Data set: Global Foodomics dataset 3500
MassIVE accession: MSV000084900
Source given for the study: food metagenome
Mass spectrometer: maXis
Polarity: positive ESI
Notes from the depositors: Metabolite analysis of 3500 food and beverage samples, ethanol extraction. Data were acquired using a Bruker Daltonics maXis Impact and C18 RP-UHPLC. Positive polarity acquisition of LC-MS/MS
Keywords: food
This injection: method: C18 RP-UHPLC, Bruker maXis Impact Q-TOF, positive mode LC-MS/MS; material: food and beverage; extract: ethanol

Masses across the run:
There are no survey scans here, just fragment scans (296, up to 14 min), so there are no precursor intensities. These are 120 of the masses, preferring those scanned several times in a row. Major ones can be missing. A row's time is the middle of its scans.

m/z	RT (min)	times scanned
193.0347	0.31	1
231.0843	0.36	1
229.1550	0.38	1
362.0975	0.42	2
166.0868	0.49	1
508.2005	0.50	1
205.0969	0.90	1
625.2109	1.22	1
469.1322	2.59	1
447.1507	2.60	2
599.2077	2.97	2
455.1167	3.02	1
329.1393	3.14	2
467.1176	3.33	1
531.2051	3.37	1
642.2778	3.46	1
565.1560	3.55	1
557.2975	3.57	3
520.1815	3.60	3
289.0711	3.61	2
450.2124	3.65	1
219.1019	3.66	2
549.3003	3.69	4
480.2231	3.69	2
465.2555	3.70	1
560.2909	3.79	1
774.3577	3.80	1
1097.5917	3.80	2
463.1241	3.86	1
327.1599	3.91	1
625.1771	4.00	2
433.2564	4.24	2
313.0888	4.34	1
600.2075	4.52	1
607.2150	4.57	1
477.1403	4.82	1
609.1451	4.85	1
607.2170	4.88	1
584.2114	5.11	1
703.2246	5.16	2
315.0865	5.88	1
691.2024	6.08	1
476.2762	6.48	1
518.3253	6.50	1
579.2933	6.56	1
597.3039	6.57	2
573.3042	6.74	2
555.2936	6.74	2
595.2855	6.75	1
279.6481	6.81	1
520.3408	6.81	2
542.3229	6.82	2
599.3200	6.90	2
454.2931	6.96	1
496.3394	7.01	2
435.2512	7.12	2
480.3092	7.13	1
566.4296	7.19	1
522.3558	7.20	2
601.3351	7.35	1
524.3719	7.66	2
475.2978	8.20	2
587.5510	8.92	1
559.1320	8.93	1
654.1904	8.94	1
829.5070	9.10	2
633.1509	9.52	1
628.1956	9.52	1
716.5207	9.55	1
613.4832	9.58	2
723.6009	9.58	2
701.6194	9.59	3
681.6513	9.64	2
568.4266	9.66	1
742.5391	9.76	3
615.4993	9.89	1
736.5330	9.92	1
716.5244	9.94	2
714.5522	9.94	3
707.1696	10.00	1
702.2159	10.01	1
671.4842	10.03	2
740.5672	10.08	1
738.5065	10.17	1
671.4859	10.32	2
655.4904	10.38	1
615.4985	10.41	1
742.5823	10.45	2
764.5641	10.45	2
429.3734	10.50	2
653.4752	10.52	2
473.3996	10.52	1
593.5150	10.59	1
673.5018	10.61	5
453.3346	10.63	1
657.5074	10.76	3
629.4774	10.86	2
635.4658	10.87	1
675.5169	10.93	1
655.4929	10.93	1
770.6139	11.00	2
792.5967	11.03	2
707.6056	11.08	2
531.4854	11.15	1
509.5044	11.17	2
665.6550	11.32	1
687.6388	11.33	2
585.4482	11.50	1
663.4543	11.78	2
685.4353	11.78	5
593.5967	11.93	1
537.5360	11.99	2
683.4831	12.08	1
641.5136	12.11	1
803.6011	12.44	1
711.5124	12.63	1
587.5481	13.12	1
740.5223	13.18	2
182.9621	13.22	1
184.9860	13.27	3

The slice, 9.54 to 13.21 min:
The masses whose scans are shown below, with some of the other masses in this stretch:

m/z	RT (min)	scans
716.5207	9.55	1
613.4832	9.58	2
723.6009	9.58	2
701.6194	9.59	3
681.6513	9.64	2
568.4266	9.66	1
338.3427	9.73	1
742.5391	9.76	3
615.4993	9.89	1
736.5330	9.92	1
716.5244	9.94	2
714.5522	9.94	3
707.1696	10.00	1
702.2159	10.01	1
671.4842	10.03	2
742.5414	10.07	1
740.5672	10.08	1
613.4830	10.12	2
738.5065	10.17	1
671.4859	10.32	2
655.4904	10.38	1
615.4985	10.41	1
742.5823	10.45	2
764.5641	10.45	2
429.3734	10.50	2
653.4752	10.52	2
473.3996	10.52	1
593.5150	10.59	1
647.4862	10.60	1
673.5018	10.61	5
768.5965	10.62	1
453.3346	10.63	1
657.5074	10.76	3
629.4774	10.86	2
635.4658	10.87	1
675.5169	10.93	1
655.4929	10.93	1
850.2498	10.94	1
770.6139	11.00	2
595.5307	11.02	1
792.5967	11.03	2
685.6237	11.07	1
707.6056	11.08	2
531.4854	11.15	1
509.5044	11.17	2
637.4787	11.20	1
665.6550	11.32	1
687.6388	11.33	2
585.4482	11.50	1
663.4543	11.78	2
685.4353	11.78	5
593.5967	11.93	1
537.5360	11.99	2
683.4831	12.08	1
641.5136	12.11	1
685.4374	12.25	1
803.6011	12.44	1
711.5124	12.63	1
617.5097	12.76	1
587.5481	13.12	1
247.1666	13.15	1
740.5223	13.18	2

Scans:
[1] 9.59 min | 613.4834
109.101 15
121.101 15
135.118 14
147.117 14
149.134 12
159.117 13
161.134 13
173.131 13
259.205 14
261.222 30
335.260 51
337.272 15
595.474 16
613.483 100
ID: C39H65O5+; most likely C39H64O5 as [M+H]+. No structure assigned. (p = 0.94). Class: Glycerolipids.
Peaks:
109.101: C8H13+
121.101: C9H13+
135.118: C10H15+
147.117: C11H15+
149.134: C11H17+
159.117: C12H15+
259.205: C18H27O+
261.222: C18H29O+
335.260: C21H35O3+
595.474: C39H63O4+ loss of H2O
613.483: C39H65O5+ (precursor)

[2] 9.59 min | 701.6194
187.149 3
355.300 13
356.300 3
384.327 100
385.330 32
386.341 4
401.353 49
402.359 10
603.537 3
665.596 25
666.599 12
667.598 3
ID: Tentative composition C44H81N2O4+. (p = 0.67).
Peaks:
355.300: C25H39O+
384.327: C26H42NO+
401.353: C26H45N2O+
Candidates for C44H80N2O4 [M+H]+, with the chance of each:
CCCCCCC(O)CCCCCCCCCCC(=O)NCc1cccc(CNC(=O)CCCCCCCCCCC(O)CCCCCC)c1 0.28
CCCCCCC(O)CCCCCCCCCCC(=O)NCc1ccc(CNC(=O)CCCCCCCCCCC(O)CCCCCC)cc1 0.17
CCCCCCCC(O)CCCCCCCCCC(=O)NCc1cccc(CNC(=O)CCCCCCCCCC(O)CCCCCCC)c1 0.03
something else 0.52

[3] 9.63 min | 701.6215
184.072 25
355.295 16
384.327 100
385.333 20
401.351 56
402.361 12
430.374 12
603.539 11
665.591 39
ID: Tentative composition C44H81N2O4+. (p = 0.67).
Peaks:
355.295: C20H39N2O3+
384.327: C26H42NO+
402.361: C26H46N2O+•
603.539: C42H69NO+•
Candidates for C44H80N2O4 [M+H]+, with the chance of each:
CCCCCCC(O)CCCCCCCCCCC(=O)NCc1cccc(CNC(=O)CCCCCCCCCCC(O)CCCCCC)c1 0.28
CCCCCCC(O)CCCCCCCCCCC(=O)NCc1ccc(CNC(=O)CCCCCCCCCCC(O)CCCCCC)cc1 0.17
CCCCCCCC(O)CCCCCCCCCC(=O)NCc1cccc(CNC(=O)CCCCCCCCCC(O)CCCCCCC)c1 0.03
something else 0.52

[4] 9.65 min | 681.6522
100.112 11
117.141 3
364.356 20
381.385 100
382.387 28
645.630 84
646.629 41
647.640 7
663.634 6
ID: Mass differences fit 2 H2O to 645.630. Small ions: 100.112 C6H14N+. No formula scored well. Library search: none.

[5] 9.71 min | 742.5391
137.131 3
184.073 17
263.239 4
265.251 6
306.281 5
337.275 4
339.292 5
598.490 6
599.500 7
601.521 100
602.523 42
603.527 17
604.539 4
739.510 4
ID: The ion is C41H77NO8P+. (p = 1.00).
Peaks:
184.073: C5H15NO4P+
306.281: C20H36NO+
601.521: C39H69O4+ loss of C2H8NO4P

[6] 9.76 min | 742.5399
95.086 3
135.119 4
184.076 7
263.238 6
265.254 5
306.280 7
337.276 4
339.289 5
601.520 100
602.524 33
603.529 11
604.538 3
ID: The ion is C41H77NO8P+. (p = 1.00).
Peaks:
184.076: C12H10NO+
263.238: C18H31O+
265.254: C18H33O+
306.280: C20H36NO+
337.276: C21H37O3+
339.289: C21H39O3+
601.520: C39H69O4+ loss of C2H8NO4P

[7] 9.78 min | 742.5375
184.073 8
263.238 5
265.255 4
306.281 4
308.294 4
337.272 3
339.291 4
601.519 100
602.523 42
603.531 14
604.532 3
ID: The ion is C41H77NO8P+. (p = 1.00). Class: Glycerophospholipids.
Peaks:
263.238: C18H31O+
601.519: C39H69O4+ loss of C2H8NO4P

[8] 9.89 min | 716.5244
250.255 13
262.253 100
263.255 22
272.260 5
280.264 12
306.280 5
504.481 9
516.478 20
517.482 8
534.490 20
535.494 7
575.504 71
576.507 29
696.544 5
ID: phosphatidylethanolamine; PE 34:2; C39H74NO8P; [M+H]+.
Peaks:
262.253: C18H32N+
272.260: C16H34NO2+
280.264: C18H34NO+
306.280: C20H36NO+
516.478: C34H62NO2+
534.490: C34H64NO3+ loss of C5H11O5P
575.504: C37H67O4+ loss of C2H8NO4P

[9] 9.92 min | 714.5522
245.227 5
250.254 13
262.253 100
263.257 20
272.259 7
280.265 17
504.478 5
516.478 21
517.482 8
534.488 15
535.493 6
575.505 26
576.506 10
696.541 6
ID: A weak lead: HexCer 34:2;O3, C40H75NO9, [M+H]+. (p = 0.52).
Peaks:
245.227: C18H29+
250.254: C17H32N+
262.253: C18H32N+
272.259: C16H34NO2+
280.265: C18H34NO+
504.478: C33H62NO2+
516.478: C34H62NO2+ loss of C6H14O7
534.488: C34H64NO3+ loss of C6H12O6
575.505: C37H67O4+ loss of C3H9NO5
696.541: C40H74NO8+ loss of H2O

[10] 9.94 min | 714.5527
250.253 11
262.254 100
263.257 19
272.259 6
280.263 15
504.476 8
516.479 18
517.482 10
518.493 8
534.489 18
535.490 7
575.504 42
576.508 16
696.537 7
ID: A weak lead: HexCer 34:2;O3, C40H75NO9, [M+H]+. (p = 0.54).
Peaks:
250.253: C17H32N+
262.254: C18H32N+
272.259: C16H34NO2+
280.263: C18H34NO+
516.479: C34H62NO2+ loss of C6H14O7
517.482: C31H65O5+ loss of C9H11NO4
518.493: C34H64NO2+ loss of C6H12O7
534.489: C34H64NO3+ loss of C6H12O6
575.504: C37H67O4+ loss of C3H9NO5

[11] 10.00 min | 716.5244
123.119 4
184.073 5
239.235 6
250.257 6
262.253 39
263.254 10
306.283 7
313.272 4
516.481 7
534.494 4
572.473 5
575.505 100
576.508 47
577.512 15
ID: phosphatidylethanolamine; PE 34:2; C39H74NO8P; [M+H]+.
Peaks:
262.253: C18H32N+
516.481: C34H62NO2+
575.505: C37H67O4+ loss of C2H8NO4P

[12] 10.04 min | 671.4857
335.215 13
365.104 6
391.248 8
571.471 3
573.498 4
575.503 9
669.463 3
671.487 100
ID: Tentative composition C39H68NaO7+. This scan alone may not settle the call.

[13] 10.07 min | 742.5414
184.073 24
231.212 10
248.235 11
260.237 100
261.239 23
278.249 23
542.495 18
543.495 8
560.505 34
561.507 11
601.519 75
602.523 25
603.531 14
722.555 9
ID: The ion is C41H77NO8P+. (p = 0.91).
Peaks:
231.212: C17H27+
260.237: C18H30N+
278.249: C18H32NO+
542.495: C36H64NO2+
543.495: C40H63+
560.505: C36H66NO3+ loss of C5H11O5P
601.519: C39H69O4+ loss of C2H8NO4P

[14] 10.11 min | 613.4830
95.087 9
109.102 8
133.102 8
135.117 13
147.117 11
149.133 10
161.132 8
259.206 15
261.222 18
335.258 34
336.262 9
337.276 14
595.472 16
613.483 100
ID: The ion is C39H65O5+. (p = 1.00).
Peaks:
95.087: C7H11+
109.102: C8H13+
133.102: C10H13+
135.117: C10H15+
147.117: C11H15+
149.133: C11H17+
161.132: C12H17+
259.206: C18H27O+
261.222: C18H29O+
335.258: C21H35O3+
337.276: C21H37O3+
595.472: C39H63O4+ loss of H2O
613.483: C39H65O5+ (precursor)

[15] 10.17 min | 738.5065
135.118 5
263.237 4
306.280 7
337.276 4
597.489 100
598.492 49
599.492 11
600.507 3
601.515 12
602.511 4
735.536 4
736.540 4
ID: Level 3: PE 36:5 | C41H72NO8P | [M+H]+.
Peaks:
135.118: C10H15+
263.237: C18H31O+
306.280: C20H36NO+
597.489: C39H65O4+ loss of C2H8NO4P

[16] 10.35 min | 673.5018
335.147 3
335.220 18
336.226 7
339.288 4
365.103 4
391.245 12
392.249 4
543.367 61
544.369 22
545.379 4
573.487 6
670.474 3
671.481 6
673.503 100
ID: Tentative composition C39H70NaO7+.
Peaks:
335.147: C16H24NaO6+
335.220: C18H32NaO4+
339.288: C19H40NaO3+
391.245: C21H36NaO5+
543.367: C31H52NaO6+ loss of C8H18O
673.503: C39H70NaO7+ (precursor)

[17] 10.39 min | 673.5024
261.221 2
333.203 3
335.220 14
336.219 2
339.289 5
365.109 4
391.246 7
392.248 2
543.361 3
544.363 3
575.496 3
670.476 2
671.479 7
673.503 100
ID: Tentative composition C39H70NaO7+. This spectrum alone may not be enough to confirm it.

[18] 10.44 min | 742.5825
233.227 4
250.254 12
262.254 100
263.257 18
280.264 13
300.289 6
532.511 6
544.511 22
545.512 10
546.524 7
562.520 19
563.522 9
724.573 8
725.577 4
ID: C42H80NO9+; most likely C42H79NO9 as [M+H]+. No structure assigned. (p = 1.00).
Peaks:
233.227: C17H29+
250.254: C17H32N+
262.254: C18H32N+
280.264: C18H34NO+
300.289: C18H38NO2+
532.511: C35H66NO2+
544.511: C36H66NO2+ loss of C6H14O7
546.524: C36H68NO2+ loss of C6H12O7
562.520: C36H68NO3+ loss of C6H12O6
724.573: C42H78NO8+ loss of H2O

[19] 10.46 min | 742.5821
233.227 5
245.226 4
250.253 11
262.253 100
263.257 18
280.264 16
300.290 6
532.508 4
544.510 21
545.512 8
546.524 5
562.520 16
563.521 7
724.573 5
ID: C42H80NO9+; most likely C42H79NO9 as [M+H]+. No structure assigned. (p = 1.00).
Peaks:
233.227: C17H29+
245.226: C18H29+
250.253: C17H32N+
262.253: C18H32N+
280.264: C18H34NO+
300.290: C18H38NO2+
544.510: C36H66NO2+ loss of C6H14O7
546.524: C36H68NO2+ loss of C6H12O7
562.520: C36H68NO3+ loss of C6H12O6
724.573: C42H78NO8+ loss of H2O

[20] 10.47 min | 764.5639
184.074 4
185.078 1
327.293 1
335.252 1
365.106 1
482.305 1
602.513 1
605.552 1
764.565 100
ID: Elutes with scan 18, and the two masses fit one molecule, C42H79NO9, as [M+H]+ there and [M+Na]+ here. Going by this scan only: Level 3: PC O-36:6 | C44H78NO7P | [M+H]+.
Peaks:
184.074: C5H15NO4P+
327.293: C23H37N+•
482.305: C26H45NO5P+
605.552: C39H73O4+ loss of C5H6NO3P
764.565: C44H79NO7P+ (precursor)

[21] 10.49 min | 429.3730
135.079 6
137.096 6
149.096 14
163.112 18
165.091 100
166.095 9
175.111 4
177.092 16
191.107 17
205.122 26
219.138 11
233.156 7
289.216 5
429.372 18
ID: The ion is C29H49O2+. (p = 0.98). Class: Prenol lipids.
Peaks:
137.096: C9H13O+
149.096: C10H13O+
163.112: C11H15O+
165.091: C10H13O2+
177.092: C11H13O2+
191.107: C12H15O2+
219.138: C14H19O2+
429.372: C29H49O2+ (precursor)
Candidates for C29H48O2 [M+H]+, with the chance of each:
Cc1c(C)c2c(c(C)c1O)CCC(C)(C=CCC(C)CCCC(C)CCCC(C)C)O2 0.26
something else 0.74

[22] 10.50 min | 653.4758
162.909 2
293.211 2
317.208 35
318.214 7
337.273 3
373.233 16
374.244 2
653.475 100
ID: Tentative composition C39H66NaO6+.
Peaks:
293.211: C18H29O3+
317.208: C18H30NaO3+
337.273: C19H38NaO3+
653.475: C39H66NaO6+ (precursor)

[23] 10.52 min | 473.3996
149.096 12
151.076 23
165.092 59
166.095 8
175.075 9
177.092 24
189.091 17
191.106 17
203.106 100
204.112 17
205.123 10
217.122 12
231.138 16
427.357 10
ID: Small ions: 165.092 C10H13O2+, 149.096 C10H13O+. No formula scored well. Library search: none.

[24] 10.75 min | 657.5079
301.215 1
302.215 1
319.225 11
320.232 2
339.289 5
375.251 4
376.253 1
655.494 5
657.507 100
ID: Tentative composition C39H70NaO6+.
Peaks:
301.215: C18H30NaO2+
319.225: C18H32NaO3+
375.251: C21H36NaO4+
657.507: C39H70NaO6+ (precursor)

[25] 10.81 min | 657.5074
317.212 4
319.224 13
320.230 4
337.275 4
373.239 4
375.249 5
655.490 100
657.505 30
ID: The ion is C39H70NaO6+.

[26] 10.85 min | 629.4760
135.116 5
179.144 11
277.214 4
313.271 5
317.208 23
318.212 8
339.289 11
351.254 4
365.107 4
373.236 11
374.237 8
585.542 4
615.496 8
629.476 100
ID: Tentative composition C37H66NaO6+. This scan alone may not settle the call.

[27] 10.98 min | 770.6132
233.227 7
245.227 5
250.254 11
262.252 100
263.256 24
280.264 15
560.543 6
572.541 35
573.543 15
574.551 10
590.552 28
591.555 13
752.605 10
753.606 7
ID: The ion is C44H84NO9+.

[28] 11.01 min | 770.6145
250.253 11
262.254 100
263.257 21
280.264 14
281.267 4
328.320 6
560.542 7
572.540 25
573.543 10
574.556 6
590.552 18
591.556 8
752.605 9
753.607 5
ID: Lipid HexCer 38:2;O3 (C44H83NO9, [M+H]+); chains and positions are not fixed. (p = 0.99).
Peaks:
250.253: C17H32N+
262.254: C18H32N+
280.264: C18H34NO+
560.542: C37H70NO2+
572.540: C38H70NO2+ loss of C6H14O7
574.556: C38H72NO2+ loss of C6H12O7
590.552: C38H72NO3+ loss of C6H12O6
752.605: C44H82NO8+ loss of H2O

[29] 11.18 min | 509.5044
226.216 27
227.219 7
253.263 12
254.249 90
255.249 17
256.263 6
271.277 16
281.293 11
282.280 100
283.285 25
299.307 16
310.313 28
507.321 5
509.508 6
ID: [M+H]+ of C32H64N2O2; a weak lead is N-[2-(tetradecanoylamino)ethyl]hexadecanamide, CCCCCCCCCCCCCCCC(=O)NCCNC(=O)CCCCCCCCCCCCC or something close to it. (p = 0.50).
Peaks:
226.216: C14H28NO+
254.249: C16H32NO+
256.263: C16H34NO+
282.280: C18H36NO+
299.307: C18H39N2O+
509.508: C32H65N2O2+ (precursor)

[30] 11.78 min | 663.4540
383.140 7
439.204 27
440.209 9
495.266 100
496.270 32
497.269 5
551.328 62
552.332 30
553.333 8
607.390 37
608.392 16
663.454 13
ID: Putatively Tris(2,4-di-tert-butylphenyl)phosphate (C42H63O4P, [M+H]+): CC(C)(C)c1ccc(OP(=O)(Oc2ccc(C(C)(C)C)cc2C(C)(C)C)Oc2ccc(C(C)(C)C)cc2C(C)(C)C)c(C(C)(C)C)c1.
Peaks:
439.204: C26H32O4P+
495.266: C30H40O4P+ loss of C12H24
551.328: C34H48O4P+ loss of C8H16
663.454: C42H64O4P+ (precursor)

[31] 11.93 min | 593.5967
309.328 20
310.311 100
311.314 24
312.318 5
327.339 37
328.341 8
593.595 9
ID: Likely CCCCCCCCCCCCCCCCCC(=O)NCCNC(=O)CCCCCCCCCCCCCCCCC or a close isomer (C38H76N2O2, [M+H]+). (p = 0.75).
Peaks:
309.328: C20H41N2+
310.311: C20H40NO+
327.339: C20H43N2O+
593.595: C38H77N2O2+ (precursor)

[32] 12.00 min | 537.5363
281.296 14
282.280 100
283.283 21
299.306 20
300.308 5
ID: [M+H]+ of C34H68N2O2; a weak lead is N-[2-(hexadecanoylamino)ethyl]hexadecanamide, CCCCCCCCCCCCCCCC(=O)NCCNC(=O)CCCCCCCCCCCCCCC or something close to it. (p = 0.68).
Peaks:
281.296: C18H37N2+
282.280: C18H36NO+
299.306: C18H39N2O+

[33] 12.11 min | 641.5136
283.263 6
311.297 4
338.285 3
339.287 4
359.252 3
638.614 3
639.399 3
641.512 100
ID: Tentative composition C39H70NaO5+.
Peaks:
283.263: C18H35O2+
311.297: C20H39O2+
339.287: C19H40NaO3+
641.512: C39H70NaO5+ (precursor)

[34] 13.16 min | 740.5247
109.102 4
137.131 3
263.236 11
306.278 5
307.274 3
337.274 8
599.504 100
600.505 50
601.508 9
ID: phosphatidylethanolamine; PE 36:4; C41H74NO8P; [M+H]+.
Peaks:
337.274: C21H37O3+
599.504: C39H67O4+ loss of C2H8NO4P

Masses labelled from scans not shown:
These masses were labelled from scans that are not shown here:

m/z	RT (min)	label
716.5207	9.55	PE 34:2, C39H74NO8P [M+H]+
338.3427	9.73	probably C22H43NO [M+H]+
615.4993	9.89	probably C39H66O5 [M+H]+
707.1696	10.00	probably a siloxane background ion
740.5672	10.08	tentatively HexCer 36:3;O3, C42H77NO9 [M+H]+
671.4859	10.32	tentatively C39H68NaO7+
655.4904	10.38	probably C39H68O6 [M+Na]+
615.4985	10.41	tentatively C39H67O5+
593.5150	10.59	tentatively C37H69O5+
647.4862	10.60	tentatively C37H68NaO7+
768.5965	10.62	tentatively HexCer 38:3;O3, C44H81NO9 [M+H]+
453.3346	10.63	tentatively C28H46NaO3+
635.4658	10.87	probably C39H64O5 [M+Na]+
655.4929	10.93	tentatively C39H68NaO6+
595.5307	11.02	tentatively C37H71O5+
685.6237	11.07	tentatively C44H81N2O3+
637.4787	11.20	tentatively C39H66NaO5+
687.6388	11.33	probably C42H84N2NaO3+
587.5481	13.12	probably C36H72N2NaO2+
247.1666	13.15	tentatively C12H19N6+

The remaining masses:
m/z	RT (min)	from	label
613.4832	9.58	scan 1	probably C39H64O5 [M+H]+
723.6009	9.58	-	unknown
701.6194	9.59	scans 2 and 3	tentatively C44H81N2O4+
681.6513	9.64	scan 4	unknown
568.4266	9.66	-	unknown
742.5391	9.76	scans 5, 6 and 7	C41H77NO8P+
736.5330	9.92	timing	probably [M+Na]+ of the molecule that gives 714.5522 (tentatively HexCer 34:2;O3)
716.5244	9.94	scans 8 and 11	PE 34:2, C39H74NO8P [M+H]+
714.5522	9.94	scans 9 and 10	tentatively HexCer 34:2;O3, C40H75NO9 [M+H]+
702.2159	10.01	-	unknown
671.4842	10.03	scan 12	tentatively C39H68NaO7+
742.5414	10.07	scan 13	C41H77NO8P+
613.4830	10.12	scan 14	C39H65O5+
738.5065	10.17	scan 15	PE 36:5, C41H72NO8P [M+H]+
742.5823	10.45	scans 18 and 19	probably C42H79NO9 [M+H]+
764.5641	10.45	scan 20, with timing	PC O-36:6, C44H78NO7P [M+H]+, though it may just be [M+Na]+ of the molecule that gives 742.5823 (C42H79NO9)
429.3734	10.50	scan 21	C29H49O2+
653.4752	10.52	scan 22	tentatively C39H66NaO6+
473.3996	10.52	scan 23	unknown
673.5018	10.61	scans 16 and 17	tentatively C39H70NaO7+
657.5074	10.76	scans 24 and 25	tentatively C39H70NaO6+
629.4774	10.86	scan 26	tentatively C37H66NaO6+
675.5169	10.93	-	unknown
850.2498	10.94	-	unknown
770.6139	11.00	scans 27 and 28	HexCer 38:2;O3, C44H83NO9 [M+H]+
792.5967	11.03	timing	probably [M+Na]+ of the molecule that gives 770.6139 (HexCer 38:2;O3)
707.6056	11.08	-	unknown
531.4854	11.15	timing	probably [M+Na]+ of the molecule that gives 509.5044 (C32H64N2O2), usually a lab contaminant
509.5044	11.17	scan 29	tentatively N-[2-(tetradecanoylamino)ethyl]hexadecanamide or an isomer, C32H64N2O2 [M+H]+, usually a lab contaminant
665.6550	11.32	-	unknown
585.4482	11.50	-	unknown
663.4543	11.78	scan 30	putatively Tris(2,4-di-tert-butylphenyl)phosphate, C42H63O4P [M+H]+, usually a lab contaminant
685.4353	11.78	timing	probably [M+Na]+ of the molecule that gives 663.4543 (putatively Tris(2,4-di-tert-butylphenyl)phosphate), usually a lab contaminant
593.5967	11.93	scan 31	likely CCCCCCCCCCCCCCCCCC(=O)NCCNC(=O)CCCCCCCCCCCCCCCCC or an isomer, C38H76N2O2 [M+H]+, usually a lab contaminant
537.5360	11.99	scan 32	tentatively N-[2-(hexadecanoylamino)ethyl]hexadecanamide or an isomer, C34H68N2O2 [M+H]+, usually a lab contaminant
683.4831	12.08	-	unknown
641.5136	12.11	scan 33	tentatively C39H70NaO5+
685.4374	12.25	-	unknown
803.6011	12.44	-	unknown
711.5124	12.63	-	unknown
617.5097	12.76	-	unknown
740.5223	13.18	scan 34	PE 36:4, C41H74NO8P [M+H]+

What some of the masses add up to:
- At 9.94 min, 2 masses probably come from one molecule, tentatively HexCer 34:2;O3 (C40H75NO9): 714.5522 [M+H]+ and 736.5330 [M+Na]+.
- At 11.00 min, 2 masses probably come from one molecule, HexCer 38:2;O3 (C44H83NO9): 770.6139 [M+H]+ and 792.5967 [M+Na]+.
- At 11.17 min, 2 masses probably come from one molecule, tentatively N-[2-(tetradecanoylamino)ethyl]hexadecanamide or an isomer (C32H64N2O2), usually a lab contaminant: 509.5044 [M+H]+ and 531.4854 [M+Na]+.
- At 11.78 min, 2 masses probably come from one molecule, putatively Tris(2,4-di-tert-butylphenyl)phosphate (C42H63O4P), usually a lab contaminant: 663.4543 [M+H]+ and 685.4353 [M+Na]+.